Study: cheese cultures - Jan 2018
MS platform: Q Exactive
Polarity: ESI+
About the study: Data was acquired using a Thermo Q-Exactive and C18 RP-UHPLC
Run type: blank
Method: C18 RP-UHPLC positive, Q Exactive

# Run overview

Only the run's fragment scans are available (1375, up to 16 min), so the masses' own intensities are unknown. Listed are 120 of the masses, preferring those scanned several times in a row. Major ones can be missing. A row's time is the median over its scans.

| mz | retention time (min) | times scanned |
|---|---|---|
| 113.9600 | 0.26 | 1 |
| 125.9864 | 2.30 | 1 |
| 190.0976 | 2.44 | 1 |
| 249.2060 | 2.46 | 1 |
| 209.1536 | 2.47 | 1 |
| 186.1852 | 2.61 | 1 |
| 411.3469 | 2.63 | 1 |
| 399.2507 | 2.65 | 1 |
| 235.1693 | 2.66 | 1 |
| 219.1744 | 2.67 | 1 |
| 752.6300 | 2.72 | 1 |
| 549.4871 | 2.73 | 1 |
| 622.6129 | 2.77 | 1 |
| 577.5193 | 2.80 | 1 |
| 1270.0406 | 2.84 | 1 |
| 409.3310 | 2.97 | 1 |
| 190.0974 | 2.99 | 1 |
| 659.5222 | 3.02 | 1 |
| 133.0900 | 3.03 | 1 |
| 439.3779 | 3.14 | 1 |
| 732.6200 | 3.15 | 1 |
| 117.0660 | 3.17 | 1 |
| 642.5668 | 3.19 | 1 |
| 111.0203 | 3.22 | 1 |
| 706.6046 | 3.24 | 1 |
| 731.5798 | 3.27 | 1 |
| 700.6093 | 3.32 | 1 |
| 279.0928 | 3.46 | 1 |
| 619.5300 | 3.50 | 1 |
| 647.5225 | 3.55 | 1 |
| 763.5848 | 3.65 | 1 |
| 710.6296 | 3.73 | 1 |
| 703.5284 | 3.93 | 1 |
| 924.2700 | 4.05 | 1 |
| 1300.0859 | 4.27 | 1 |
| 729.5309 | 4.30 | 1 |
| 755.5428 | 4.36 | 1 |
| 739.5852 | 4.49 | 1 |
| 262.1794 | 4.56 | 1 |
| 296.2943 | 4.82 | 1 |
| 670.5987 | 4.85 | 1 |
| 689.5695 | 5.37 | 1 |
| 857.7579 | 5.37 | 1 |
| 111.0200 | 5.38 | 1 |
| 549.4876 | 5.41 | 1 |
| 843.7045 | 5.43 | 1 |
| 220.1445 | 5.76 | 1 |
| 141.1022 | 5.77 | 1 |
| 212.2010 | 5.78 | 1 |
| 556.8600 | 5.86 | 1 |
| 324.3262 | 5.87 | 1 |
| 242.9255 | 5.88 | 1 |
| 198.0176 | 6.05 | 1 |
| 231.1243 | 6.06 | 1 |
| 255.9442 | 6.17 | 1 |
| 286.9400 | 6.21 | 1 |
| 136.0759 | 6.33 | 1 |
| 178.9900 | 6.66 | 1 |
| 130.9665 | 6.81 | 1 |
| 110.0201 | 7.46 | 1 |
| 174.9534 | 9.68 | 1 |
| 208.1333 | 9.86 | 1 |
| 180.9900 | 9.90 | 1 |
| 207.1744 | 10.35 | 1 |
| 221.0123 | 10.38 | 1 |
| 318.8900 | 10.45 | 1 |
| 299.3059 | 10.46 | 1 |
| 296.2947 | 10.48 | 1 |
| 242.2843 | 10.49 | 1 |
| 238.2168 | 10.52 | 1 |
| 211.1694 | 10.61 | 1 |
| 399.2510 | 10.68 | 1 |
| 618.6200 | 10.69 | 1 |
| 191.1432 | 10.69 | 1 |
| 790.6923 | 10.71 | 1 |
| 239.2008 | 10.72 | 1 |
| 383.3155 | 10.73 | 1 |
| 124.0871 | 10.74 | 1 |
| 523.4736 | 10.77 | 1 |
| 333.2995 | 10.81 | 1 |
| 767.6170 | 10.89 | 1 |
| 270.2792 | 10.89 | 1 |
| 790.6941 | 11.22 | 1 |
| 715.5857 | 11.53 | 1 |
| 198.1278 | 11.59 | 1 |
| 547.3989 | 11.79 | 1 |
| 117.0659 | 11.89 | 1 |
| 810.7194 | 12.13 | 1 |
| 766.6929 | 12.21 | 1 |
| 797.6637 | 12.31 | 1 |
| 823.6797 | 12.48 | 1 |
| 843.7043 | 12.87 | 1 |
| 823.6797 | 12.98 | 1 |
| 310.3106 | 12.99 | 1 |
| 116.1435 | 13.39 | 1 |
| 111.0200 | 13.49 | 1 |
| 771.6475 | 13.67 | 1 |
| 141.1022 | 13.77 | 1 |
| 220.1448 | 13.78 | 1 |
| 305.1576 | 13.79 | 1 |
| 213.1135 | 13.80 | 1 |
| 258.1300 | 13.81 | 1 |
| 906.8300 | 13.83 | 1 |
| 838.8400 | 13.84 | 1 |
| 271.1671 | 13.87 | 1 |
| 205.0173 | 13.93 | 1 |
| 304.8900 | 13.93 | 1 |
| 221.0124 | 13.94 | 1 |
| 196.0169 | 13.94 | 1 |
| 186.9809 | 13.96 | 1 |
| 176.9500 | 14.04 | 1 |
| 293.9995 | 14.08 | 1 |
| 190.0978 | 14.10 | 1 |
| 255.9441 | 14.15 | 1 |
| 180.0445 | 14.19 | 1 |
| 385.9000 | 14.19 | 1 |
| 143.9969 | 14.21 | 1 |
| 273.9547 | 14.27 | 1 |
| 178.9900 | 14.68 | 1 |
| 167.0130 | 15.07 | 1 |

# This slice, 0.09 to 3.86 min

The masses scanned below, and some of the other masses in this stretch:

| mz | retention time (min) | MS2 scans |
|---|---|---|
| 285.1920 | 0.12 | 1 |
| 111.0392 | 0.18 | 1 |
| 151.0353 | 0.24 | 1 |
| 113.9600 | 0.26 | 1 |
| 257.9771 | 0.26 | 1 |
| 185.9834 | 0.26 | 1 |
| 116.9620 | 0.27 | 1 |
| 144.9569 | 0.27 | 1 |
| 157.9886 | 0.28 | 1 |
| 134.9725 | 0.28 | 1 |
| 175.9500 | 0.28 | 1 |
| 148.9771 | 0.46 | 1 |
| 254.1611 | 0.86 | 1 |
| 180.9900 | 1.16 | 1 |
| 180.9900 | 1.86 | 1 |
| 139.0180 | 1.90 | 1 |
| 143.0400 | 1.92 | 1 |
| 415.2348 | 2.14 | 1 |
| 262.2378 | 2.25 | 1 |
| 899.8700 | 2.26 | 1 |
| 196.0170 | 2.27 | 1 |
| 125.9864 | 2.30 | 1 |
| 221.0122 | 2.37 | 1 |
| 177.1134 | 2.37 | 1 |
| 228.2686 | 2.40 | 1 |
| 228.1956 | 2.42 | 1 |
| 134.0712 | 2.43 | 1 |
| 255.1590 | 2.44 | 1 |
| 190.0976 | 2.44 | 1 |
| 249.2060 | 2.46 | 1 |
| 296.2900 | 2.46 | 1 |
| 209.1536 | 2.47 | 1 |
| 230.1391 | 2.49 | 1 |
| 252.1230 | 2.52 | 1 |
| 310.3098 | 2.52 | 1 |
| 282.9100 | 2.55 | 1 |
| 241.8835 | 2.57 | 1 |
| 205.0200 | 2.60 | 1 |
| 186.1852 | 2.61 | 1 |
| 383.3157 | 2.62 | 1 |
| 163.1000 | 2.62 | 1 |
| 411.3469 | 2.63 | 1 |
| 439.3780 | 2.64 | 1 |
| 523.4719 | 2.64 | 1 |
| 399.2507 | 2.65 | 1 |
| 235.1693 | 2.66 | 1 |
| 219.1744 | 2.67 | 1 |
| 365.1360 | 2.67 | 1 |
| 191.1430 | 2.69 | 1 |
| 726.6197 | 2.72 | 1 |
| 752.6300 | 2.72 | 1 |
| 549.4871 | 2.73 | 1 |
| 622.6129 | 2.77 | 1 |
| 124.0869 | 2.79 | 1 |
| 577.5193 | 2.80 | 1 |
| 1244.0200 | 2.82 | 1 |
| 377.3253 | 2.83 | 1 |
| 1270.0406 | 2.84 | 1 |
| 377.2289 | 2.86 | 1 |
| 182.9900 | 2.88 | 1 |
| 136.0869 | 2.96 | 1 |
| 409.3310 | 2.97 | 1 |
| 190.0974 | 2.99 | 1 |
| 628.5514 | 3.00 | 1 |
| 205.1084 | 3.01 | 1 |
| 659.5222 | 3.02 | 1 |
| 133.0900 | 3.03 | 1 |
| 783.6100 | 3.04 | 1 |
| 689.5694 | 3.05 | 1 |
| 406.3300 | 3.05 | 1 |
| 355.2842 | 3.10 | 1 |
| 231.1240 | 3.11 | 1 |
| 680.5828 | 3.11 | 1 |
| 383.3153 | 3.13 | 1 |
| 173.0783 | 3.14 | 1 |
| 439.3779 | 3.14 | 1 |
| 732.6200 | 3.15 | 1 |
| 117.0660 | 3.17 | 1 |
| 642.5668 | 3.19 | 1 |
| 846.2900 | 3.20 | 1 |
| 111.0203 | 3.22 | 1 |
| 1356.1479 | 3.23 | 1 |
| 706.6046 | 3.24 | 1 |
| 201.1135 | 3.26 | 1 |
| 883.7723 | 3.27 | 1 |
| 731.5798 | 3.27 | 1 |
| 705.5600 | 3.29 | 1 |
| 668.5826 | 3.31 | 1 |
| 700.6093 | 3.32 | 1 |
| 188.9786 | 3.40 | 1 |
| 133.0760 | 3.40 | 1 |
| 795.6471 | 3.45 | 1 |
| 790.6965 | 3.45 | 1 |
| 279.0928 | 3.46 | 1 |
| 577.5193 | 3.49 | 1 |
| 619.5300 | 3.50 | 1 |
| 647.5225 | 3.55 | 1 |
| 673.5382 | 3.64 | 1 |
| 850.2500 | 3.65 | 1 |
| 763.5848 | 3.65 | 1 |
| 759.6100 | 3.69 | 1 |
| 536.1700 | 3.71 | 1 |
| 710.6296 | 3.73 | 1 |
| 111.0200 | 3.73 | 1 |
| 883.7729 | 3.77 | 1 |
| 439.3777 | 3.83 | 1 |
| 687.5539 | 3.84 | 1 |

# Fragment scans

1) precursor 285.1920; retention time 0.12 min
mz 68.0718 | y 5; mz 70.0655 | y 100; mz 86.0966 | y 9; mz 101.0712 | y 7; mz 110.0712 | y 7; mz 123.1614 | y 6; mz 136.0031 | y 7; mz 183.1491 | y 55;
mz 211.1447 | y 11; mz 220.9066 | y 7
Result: Tentatively Melanocyte-inhibiting factor, CC(C)CC(NC(=O)C1CCCN1)C(=O)NCC(N)=O or a related isomer (C13H24N4O3, [M+H]+). Estimated probability 0.68. Likely class: Carboxylic acids and derivatives.
Fragment ions:
211.1447 C11H19N2O2+ loss of C2H6N2O
183.1491 C10H19N2O+ loss of C3H6N2O2
110.0712 C5H8N3+ loss of C8H17NO3
101.0712 C4H9N2O+ loss of C9H16N2O2
86.0966 C5H12N+ loss of C8H13N3O3
70.0655 C4H8N+

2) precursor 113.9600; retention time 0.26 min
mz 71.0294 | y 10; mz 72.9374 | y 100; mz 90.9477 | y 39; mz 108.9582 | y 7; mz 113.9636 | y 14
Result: Likely inorganic or metal-containing ion. Estimated probability 0.80.

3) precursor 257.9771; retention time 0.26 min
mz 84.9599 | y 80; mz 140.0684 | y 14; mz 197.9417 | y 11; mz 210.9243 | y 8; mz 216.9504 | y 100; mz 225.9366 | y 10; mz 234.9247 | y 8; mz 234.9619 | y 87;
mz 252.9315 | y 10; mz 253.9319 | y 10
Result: Likely inorganic or metal-containing ion. Estimated probability 0.80.

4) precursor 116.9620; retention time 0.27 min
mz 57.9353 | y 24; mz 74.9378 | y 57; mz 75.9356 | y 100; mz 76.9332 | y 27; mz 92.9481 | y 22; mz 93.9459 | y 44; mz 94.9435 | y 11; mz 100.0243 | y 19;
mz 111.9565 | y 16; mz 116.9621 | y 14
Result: Likely inorganic or metal-containing ion. Estimated probability 0.80.

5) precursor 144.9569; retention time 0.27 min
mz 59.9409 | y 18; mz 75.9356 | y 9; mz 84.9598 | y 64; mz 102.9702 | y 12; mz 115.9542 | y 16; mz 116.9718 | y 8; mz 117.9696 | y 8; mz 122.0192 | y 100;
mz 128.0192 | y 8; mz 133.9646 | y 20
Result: Likely inorganic or metal-containing ion. Estimated probability 0.80.

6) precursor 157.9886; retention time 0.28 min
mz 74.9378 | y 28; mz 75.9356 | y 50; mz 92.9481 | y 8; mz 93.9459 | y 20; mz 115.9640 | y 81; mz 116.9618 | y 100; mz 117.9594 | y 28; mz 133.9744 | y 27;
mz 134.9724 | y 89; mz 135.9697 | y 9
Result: Likely inorganic or metal-containing ion. Estimated probability 0.80.

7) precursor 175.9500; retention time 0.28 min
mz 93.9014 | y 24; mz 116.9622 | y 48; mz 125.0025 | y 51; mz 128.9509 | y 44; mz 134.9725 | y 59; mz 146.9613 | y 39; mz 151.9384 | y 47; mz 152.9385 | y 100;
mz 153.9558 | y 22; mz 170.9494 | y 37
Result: Likely inorganic or metal-containing ion. Estimated probability 0.65.

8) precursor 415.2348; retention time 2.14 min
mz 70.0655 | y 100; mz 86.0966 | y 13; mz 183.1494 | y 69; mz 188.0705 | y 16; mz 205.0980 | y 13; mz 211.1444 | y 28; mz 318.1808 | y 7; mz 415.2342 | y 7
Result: Likely formula C22H30N4O4 ([M+H]+, ion C22H31N4O4+). Estimated probability 1.00.
Fragment ions:
415.2342 C22H31N4O4+ precursor
318.1808 C17H24N3O3+ loss of C5H7NO
211.1444 C11H19N2O2+
205.0980 C11H13N2O2+
188.0705 C11H10NO2+
183.1494 C10H19N2O+
86.0966 C5H12N+
70.0655 C4H8N+
Ranked candidates for C22H30N4O4 [M+H]+:
CC(C)CC(NC(=O)C1CCCN1)C(=O)NC(Cc1c[nH]c2ccccc12)C(=O)O, p=0.23
CCC(C)C(NC(=O)C1CCCN1)C(=O)NC(Cc1c[nH]c2ccccc12)C(=O)O, p=0.10
not listed, p=0.67

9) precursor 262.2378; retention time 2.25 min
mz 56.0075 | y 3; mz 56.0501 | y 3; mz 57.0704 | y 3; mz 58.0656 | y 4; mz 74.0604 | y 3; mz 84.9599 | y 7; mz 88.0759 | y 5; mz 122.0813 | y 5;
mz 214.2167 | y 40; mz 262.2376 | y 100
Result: Tentatively N,N-bis(2-hydroxyethyl)decan-1-amine oxide, CCCCCCCCCC[N+]([O-])(CCO)CCO or a related isomer (C14H31NO3, [M+H]+). Estimated probability 0.51.
Fragment ions:
262.2376 C14H32NO3+ precursor
214.2167 C13H28NO+ loss of CH4O2
122.0813 C4H12NO3+ loss of C10H20
88.0759 C4H10NO+ loss of C10H22O2
74.0604 C3H8NO+ loss of C11H24O2
58.0656 C3H8N+
57.0704 C4H9+
56.0501 C3H6N+
Ranked candidates for C14H31NO3 [M+H]+:
N,N-bis(2-hydroxyethyl)decan-1-amine oxide, CCCCCCCCCC[N+]([O-])(CCO)CCO, p=0.50
not listed, p=0.50

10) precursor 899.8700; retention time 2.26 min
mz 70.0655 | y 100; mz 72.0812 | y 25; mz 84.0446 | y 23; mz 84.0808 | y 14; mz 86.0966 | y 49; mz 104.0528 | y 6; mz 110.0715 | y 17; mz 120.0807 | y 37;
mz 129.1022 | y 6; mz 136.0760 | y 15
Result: Low-mass fragments fit 136.0760 C8H10NO+, 120.0807 C8H10N+, 86.0966 C5H12N+, 84.0808 C5H10N+, 84.0446 C4H6NO+, 72.0812 C4H10N+, 70.0655 C4H8N+. Commonly read as 120.0807 (phenylalanine immonium), 86.0966 (leucine or isoleucine immonium), 84.0446 (glutamate or glutamine fragment), though other structures fit.

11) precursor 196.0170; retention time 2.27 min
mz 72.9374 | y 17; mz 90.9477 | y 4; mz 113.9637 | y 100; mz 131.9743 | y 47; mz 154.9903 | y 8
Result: Likely inorganic or metal-containing ion. Estimated probability 0.80.

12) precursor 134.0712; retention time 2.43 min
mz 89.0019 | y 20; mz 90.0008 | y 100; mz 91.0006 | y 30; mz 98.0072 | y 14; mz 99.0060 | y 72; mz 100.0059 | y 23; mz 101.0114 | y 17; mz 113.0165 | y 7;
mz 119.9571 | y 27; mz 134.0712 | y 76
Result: Tentative composition C7H8N3+. The call may need more than this one scan. Some main peaks are unassigned, so the spectrum may be mixed.

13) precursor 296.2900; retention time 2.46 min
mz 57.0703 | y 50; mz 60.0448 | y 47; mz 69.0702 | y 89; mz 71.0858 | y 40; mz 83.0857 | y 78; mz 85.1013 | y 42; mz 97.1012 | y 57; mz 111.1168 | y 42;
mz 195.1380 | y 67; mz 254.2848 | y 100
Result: Low-mass fragments fit 85.1013 C6H13+, 83.0857 C6H11+, 71.0858 C5H11+, 69.0702 C5H9+, 60.0448 C2H6NO+, 57.0703 C4H9+.

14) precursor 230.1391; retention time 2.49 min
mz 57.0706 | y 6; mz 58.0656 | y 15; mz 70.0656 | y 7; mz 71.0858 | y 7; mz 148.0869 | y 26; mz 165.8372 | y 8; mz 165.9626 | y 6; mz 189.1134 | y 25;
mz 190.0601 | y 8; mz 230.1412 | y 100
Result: Tentative composition C12H16N5+. The call may need more than this one scan. Estimated probability 0.67.
Fragment ions:
230.1412 C12H16N5+ precursor
189.1134 C10H13N4+ loss of C2H3N
148.0869 C8H10N3+ loss of C4H6N2
71.0858 C5H11+ loss of C7H5N5
70.0656 C4H8N+ loss of C8H8N4
58.0656 C3H8N+ loss of C9H8N4
57.0706 C4H9+ loss of C8H7N5

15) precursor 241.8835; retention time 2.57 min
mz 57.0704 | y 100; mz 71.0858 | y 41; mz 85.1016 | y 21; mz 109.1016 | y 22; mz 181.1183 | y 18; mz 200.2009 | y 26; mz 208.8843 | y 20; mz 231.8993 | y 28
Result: Not annotated.

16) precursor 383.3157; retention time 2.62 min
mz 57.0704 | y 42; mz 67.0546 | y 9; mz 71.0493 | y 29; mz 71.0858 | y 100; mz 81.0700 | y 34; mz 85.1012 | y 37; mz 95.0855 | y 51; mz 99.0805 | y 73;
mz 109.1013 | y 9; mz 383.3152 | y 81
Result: Likely formula C23H44O5 ([M+H-H2O]+, ion C23H43O4+). Estimated probability 0.79. Likely class: Glycerolipids.
Fragment ions:
383.3152 C23H43O4+ precursor
109.1013 C8H13+
99.0805 C6H11O+
95.0855 C7H11+
85.1012 C6H13+
81.0700 C6H9+
71.0858 C5H11+
71.0493 C4H7O+
67.0546 C5H7+
57.0704 C4H9+

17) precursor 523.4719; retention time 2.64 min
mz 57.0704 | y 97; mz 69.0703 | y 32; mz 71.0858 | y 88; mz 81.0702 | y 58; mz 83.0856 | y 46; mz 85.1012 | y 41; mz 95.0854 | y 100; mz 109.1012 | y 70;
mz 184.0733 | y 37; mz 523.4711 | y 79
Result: Candidate ion formulas, none certain: C33H63O4+, score 0.77. Top candidate: [M+H]+ of C33H62O4. If C33H63O4+: fragments: 109.1012 C8H13+, 95.0854 C7H11+, 85.1012 C6H13+, 83.0856 C6H11+, 81.0702 C6H9+, 71.0858 C5H11+, 69.0703 C5H9+, 57.0704 C4H9+.

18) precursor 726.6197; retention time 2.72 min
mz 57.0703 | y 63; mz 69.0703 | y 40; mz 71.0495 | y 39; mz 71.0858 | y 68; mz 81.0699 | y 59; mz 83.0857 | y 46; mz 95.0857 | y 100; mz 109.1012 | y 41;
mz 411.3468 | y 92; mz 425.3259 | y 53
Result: Low-mass fragments fit 109.1012 C8H13+, 95.0857 C7H11+, 83.0857 C6H11+, 81.0699 C6H9+, 71.0858 C5H11+, 71.0495 C4H7O+, 69.0703 C5H9+, 57.0703 C4H9+.

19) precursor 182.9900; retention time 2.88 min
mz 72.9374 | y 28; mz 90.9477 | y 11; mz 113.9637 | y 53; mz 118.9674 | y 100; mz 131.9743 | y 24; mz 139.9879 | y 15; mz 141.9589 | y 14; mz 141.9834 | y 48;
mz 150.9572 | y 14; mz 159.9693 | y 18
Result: Likely inorganic or metal-containing ion. Estimated probability 0.80.

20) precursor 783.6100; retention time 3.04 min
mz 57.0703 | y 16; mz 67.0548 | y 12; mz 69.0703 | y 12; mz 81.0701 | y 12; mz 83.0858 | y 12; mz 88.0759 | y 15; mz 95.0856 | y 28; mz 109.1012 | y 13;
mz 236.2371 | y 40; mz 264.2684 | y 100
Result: Low-mass fragments fit 109.1012 C8H13+, 95.0856 C7H11+, 88.0759 C4H10NO+, 83.0858 C6H11+, 81.0701 C6H9+, 69.0703 C5H9+, 67.0548 C5H7+, 57.0703 C4H9+.

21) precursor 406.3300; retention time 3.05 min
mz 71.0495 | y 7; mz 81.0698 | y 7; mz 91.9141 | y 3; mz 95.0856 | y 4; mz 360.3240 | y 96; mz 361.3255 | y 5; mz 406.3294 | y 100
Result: Neutral losses: CH2O2 to 360.3240. Low-mass fragments fit 81.0698 C6H9+, 71.0495 C4H7O+.

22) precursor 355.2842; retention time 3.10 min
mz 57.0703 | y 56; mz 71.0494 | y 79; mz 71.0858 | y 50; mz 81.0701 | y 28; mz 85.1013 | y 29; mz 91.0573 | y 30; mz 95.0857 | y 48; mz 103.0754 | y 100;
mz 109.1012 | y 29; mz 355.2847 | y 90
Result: Tentative composition C21H39O4+.
Fragment ions:
355.2847 C21H39O4+ precursor
109.1012 C8H13+
103.0754 C5H11O2+
95.0857 C7H11+
85.1013 C6H13+
81.0701 C6H9+
71.0858 C5H11+
71.0494 C4H7O+
57.0703 C4H9+

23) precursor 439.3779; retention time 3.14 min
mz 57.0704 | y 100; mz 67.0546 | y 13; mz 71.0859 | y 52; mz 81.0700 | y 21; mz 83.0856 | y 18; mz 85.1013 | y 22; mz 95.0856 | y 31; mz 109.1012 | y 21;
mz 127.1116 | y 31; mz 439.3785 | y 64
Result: Tentative composition C27H51O4+.
Fragment ions:
439.3785 C27H51O4+ precursor
127.1116 C8H15O+
109.1012 C8H13+
95.0856 C7H11+
85.1013 C6H13+
83.0856 C6H11+
81.0700 C6H9+
71.0859 C5H11+
67.0546 C5H7+
57.0704 C4H9+

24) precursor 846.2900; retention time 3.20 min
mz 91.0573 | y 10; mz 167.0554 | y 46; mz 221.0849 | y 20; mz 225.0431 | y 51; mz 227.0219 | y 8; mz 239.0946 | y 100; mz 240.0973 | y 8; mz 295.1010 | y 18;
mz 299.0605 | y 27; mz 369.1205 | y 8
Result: Likely siloxane background ion. Estimated probability 0.95.

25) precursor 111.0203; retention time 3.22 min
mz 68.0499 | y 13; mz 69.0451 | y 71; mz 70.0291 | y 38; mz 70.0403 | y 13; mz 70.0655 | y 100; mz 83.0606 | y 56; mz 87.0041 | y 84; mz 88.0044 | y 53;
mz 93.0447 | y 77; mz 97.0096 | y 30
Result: Unassigned.

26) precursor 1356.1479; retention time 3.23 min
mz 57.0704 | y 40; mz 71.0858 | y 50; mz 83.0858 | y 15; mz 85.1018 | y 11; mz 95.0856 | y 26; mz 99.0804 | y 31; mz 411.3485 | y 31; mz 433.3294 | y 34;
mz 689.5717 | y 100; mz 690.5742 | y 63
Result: The ion is C82H156NaO12+. Another ion of the same compound would help confirm this. Estimated probability 0.98.
Fragment ions:
411.3485 C25H47O4+
99.0804 C6H11O+
95.0856 C7H11+
85.1018 C6H13+
83.0858 C6H11+
71.0858 C5H11+
57.0704 C4H9+

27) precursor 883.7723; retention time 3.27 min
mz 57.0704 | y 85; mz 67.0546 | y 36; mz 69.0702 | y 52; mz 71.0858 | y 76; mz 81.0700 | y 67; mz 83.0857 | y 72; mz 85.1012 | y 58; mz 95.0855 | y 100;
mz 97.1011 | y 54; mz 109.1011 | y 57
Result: Likely formula C55H104O6 ([M+Na]+, ion C55H104NaO6+). Estimated probability 0.90.
Fragment ions:
109.1011 C8H13+
97.1011 C7H13+
95.0855 C7H11+
85.1012 C6H13+
83.0857 C6H11+
81.0700 C6H9+
71.0858 C5H11+
69.0702 C5H9+
67.0546 C5H7+
57.0704 C4H9+

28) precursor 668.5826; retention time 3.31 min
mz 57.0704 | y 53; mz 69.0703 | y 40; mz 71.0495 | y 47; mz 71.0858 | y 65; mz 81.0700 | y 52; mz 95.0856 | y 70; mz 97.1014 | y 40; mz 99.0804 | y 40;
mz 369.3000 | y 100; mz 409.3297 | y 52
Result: triacylglycerol; TG 37:1; C40H74O6; [M+NH4]+.
Fragment ions:
409.3297 C25H45O4+
369.3000 C22H41O4+
99.0804 C6H11O+
97.1014 C7H13+
95.0856 C7H11+
81.0700 C6H9+
71.0858 C5H11+
71.0495 C4H7O+
69.0703 C5H9+
57.0704 C4H9+

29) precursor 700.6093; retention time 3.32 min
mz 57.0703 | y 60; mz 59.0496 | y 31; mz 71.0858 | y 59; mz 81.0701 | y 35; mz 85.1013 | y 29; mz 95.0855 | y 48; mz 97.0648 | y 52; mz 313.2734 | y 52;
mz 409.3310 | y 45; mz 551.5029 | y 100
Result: Tentative composition C41H82NO7+.
Fragment ions:
551.5029 C35H67O4+ loss of C6H15NO3
313.2734 C19H37O3+
97.0648 C6H9O+
95.0855 C7H11+
85.1013 C6H13+
81.0701 C6H9+
71.0858 C5H11+
59.0496 C3H7O+
57.0703 C4H9+

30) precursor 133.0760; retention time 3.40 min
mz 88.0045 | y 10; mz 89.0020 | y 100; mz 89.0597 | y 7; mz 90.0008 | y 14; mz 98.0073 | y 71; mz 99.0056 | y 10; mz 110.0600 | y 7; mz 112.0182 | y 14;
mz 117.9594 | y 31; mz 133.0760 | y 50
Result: The ion is C8H9N2+. Another ion of the same compound would help confirm this. Some main peaks are unassigned, so the spectrum may be mixed.

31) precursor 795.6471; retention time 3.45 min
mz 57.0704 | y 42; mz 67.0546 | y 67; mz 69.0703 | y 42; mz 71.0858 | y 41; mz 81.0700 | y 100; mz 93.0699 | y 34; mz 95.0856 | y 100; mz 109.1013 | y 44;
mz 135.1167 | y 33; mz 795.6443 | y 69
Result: Tentative composition C49H88NaO6+.
Fragment ions:
795.6443 C49H88NaO6+ precursor
135.1167 C10H15+
109.1013 C8H13+
95.0856 C7H11+
93.0699 C7H9+
81.0700 C6H9+
71.0858 C5H11+
69.0703 C5H9+
67.0546 C5H7+
57.0704 C4H9+

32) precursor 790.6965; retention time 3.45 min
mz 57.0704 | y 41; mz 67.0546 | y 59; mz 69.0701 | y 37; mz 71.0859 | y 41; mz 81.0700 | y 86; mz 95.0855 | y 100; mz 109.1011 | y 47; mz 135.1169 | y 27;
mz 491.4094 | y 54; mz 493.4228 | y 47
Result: Lipid: TG 46:3 (C49H88O6, [M+NH4]+).
Fragment ions:
493.4228 C31H57O4+
491.4094 C31H55O4+
135.1169 C10H15+
109.1011 C8H13+
95.0855 C7H11+
81.0700 C6H9+
71.0859 C5H11+
69.0701 C5H9+
67.0546 C5H7+
57.0704 C4H9+

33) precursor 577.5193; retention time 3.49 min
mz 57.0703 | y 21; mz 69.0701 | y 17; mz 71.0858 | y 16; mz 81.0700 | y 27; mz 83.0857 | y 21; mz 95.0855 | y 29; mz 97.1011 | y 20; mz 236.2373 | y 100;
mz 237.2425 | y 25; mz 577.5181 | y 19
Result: Tentative composition C37H69O4+. Estimated probability 0.83.
Fragment ions:
577.5181 C37H69O4+ precursor
97.1011 C7H13+
95.0855 C7H11+
83.0857 C6H11+
81.0700 C6H9+
71.0858 C5H11+
69.0701 C5H9+
57.0703 C4H9+

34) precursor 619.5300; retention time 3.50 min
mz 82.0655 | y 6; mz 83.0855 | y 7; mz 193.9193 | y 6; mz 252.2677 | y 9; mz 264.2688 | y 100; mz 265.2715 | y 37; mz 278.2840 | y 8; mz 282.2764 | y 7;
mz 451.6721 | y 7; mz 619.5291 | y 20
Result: Low-mass fragments fit 83.0855 C6H11+, 82.0655 C5H8N+.

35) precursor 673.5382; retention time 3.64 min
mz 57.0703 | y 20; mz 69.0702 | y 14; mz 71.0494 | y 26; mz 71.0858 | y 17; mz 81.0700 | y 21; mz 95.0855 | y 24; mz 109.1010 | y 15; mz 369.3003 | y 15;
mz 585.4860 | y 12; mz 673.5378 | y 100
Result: Tentative composition C40H74NaO6+.
Fragment ions:
673.5378 C40H74NaO6+ precursor
369.3003 C22H41O4+
109.1010 C8H13+
95.0855 C7H11+
81.0700 C6H9+
71.0858 C5H11+
71.0494 C4H7O+
69.0702 C5H9+
57.0703 C4H9+

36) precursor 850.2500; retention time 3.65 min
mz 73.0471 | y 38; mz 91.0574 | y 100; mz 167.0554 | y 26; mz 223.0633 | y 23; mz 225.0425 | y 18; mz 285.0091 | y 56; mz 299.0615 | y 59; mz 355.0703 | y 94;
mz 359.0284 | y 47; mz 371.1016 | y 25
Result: Likely siloxane background ion. Estimated probability 0.95.

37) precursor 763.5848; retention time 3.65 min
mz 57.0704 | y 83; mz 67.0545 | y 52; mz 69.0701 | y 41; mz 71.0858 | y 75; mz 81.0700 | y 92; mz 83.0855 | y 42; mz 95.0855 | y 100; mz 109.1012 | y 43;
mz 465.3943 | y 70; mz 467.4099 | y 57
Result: Low-mass fragments fit 109.1012 C8H13+, 95.0855 C7H11+, 83.0855 C6H11+, 81.0700 C6H9+, 71.0858 C5H11+, 69.0701 C5H9+, 67.0545 C5H7+, 57.0704 C4H9+.

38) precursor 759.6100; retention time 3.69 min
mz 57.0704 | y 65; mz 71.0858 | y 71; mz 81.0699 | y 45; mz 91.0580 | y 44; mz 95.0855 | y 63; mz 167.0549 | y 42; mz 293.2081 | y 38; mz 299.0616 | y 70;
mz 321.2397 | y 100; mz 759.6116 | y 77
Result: Low-mass fragments fit 95.0855 C7H11+, 81.0699 C6H9+, 71.0858 C5H11+, 57.0704 C4H9+.

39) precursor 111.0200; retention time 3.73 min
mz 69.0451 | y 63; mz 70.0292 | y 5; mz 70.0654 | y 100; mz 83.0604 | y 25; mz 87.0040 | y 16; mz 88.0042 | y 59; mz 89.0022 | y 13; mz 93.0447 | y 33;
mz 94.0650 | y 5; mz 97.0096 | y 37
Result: Not annotated.

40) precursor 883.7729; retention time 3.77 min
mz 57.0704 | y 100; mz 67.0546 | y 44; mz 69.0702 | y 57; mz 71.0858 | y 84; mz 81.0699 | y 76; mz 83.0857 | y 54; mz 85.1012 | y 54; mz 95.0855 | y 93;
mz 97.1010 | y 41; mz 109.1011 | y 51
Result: Likely formula C55H104O6 ([M+Na]+, ion C55H104NaO6+). Estimated probability 0.85. Likely class: Glycerolipids.
Fragment ions:
109.1011 C8H13+
97.1010 C7H13+
95.0855 C7H11+
85.1012 C6H13+
83.0857 C6H11+
81.0699 C6H9+
71.0858 C5H11+
69.0702 C5H9+
67.0546 C5H7+
57.0704 C4H9+

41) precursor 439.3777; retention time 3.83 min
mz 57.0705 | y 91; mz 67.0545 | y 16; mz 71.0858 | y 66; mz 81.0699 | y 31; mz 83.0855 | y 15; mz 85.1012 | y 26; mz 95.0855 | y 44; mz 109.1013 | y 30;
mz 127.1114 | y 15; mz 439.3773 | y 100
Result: Likely formula C27H52O5 ([M+H-H2O]+, ion C27H51O4+). Estimated probability 0.90. Likely class: Glycerolipids.
Fragment ions:
439.3773 C27H51O4+ precursor
127.1114 C8H15O+
109.1013 C8H13+
95.0855 C7H11+
85.1012 C6H13+
83.0855 C6H11+
81.0699 C6H9+
71.0858 C5H11+
67.0545 C5H7+
57.0705 C4H9+

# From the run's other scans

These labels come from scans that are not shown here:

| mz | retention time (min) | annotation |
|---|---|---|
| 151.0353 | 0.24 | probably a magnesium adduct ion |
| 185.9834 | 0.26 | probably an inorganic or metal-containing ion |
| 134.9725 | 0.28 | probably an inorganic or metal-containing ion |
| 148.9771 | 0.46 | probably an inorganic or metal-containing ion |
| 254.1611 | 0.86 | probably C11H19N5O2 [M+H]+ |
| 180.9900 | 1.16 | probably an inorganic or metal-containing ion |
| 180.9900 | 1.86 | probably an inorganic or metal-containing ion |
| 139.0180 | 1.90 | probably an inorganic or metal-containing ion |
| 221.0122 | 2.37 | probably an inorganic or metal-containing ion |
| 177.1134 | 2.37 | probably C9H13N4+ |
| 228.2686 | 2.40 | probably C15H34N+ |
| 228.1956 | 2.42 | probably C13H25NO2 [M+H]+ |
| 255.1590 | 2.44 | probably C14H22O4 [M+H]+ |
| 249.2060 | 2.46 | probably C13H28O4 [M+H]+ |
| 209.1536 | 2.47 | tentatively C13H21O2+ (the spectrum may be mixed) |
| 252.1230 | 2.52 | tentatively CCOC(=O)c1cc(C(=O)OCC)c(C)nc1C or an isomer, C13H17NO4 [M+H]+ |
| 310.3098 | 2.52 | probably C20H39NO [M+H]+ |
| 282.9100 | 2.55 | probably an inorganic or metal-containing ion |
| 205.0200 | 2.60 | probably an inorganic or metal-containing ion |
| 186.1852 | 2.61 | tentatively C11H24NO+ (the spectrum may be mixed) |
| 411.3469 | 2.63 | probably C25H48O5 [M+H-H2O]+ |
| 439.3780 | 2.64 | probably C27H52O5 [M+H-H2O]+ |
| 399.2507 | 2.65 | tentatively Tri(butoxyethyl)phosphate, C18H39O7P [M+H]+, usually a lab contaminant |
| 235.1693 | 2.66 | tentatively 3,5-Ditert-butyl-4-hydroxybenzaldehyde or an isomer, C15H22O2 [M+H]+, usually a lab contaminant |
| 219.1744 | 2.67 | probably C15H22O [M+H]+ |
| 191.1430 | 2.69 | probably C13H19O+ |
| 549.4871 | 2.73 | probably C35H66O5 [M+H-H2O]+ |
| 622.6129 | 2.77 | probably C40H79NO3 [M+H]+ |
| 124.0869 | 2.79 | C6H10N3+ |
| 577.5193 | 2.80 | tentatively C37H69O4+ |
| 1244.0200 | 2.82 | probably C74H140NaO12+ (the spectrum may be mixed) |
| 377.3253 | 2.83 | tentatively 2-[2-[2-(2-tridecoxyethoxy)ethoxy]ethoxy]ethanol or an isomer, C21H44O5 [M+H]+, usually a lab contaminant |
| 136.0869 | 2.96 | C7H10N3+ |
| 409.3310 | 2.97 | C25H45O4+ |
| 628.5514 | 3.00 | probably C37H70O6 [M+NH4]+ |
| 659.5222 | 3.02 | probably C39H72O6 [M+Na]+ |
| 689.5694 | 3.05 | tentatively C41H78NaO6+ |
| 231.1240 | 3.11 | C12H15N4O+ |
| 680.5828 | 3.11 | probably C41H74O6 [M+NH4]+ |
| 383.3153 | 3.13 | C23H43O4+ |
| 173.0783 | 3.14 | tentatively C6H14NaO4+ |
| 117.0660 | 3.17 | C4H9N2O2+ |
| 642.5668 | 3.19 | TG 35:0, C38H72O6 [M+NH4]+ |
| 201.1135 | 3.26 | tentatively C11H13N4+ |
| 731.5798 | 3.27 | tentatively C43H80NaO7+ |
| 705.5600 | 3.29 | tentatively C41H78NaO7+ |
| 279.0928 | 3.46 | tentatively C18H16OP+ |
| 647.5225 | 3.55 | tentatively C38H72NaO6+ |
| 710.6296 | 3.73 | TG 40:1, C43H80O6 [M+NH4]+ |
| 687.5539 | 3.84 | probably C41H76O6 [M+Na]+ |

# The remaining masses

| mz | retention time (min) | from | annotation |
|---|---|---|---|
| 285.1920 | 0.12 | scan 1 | tentatively Melanocyte-inhibiting factor or an isomer, C13H24N4O3 [M+H]+ |
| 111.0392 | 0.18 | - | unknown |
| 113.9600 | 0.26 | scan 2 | probably an inorganic or metal-containing ion |
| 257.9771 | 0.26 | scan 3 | probably an inorganic or metal-containing ion |
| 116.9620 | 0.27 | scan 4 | probably an inorganic or metal-containing ion |
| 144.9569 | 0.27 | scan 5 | probably an inorganic or metal-containing ion |
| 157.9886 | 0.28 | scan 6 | probably an inorganic or metal-containing ion |
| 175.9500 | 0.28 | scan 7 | probably an inorganic or metal-containing ion |
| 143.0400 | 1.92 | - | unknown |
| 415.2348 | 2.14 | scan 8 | probably C22H30N4O4 [M+H]+ |
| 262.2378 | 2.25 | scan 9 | tentatively N,N-bis(2-hydroxyethyl)decan-1-amine oxide or an isomer, C14H31NO3 [M+H]+, usually a lab contaminant |
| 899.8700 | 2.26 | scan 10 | unknown |
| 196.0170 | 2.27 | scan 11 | probably an inorganic or metal-containing ion |
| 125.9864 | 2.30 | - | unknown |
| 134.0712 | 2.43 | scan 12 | tentatively C7H8N3+ (the spectrum may be mixed) |
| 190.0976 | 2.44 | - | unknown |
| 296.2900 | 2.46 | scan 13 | unknown |
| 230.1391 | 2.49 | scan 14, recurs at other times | tentatively C12H16N5+ (perhaps background, or a peak's tail) |
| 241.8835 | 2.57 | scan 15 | unknown |
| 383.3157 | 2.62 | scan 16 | probably C23H44O5 [M+H-H2O]+ |
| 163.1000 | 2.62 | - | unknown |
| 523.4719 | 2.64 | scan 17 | unknown |
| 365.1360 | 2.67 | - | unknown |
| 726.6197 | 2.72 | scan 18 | unknown |
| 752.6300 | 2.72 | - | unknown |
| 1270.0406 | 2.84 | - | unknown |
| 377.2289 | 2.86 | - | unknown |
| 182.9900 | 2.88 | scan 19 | probably an inorganic or metal-containing ion |
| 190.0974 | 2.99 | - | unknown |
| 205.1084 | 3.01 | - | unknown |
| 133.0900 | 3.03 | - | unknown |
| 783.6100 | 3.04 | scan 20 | unknown |
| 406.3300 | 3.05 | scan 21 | unknown |
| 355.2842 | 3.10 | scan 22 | tentatively C21H39O4+ |
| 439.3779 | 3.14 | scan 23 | tentatively C27H51O4+ |
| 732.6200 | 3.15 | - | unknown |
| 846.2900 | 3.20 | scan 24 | probably a siloxane background ion |
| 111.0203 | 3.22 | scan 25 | unknown |
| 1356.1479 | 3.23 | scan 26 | probably C82H156NaO12+ |
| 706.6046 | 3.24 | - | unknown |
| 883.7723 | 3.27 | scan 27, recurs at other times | probably C55H104O6 [M+Na]+ (perhaps background, or a peak's tail) |
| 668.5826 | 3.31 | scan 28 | TG 37:1, C40H74O6 [M+NH4]+ |
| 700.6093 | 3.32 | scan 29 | tentatively C41H82NO7+ |
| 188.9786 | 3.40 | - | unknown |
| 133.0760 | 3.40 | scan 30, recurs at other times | probably C8H9N2+ (the spectrum may be mixed) (perhaps background, or a peak's tail) |
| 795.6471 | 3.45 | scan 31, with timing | probably [M+Na]+ of the molecule that gives 790.6965 (TG 46:3) |
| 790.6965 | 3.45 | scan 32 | TG 46:3, C49H88O6 [M+NH4]+ |
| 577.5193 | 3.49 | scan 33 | tentatively C37H69O4+ |
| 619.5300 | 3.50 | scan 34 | unknown |
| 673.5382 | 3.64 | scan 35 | tentatively C40H74NaO6+ |
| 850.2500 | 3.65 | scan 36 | probably a siloxane background ion |
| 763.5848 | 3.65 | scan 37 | unknown |
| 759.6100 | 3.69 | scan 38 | unknown |
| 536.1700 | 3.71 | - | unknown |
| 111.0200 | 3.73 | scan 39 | unknown |
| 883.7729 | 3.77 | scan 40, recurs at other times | probably C55H104O6 [M+Na]+ (perhaps background, or a peak's tail) |
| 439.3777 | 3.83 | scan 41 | probably C27H52O5 [M+H-H2O]+ |

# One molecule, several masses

- At 3.45 min, 2 masses probably come from one molecule, TG 46:3 (C49H88O6): 790.6965 [M+NH4]+ and 795.6471 [M+Na]+.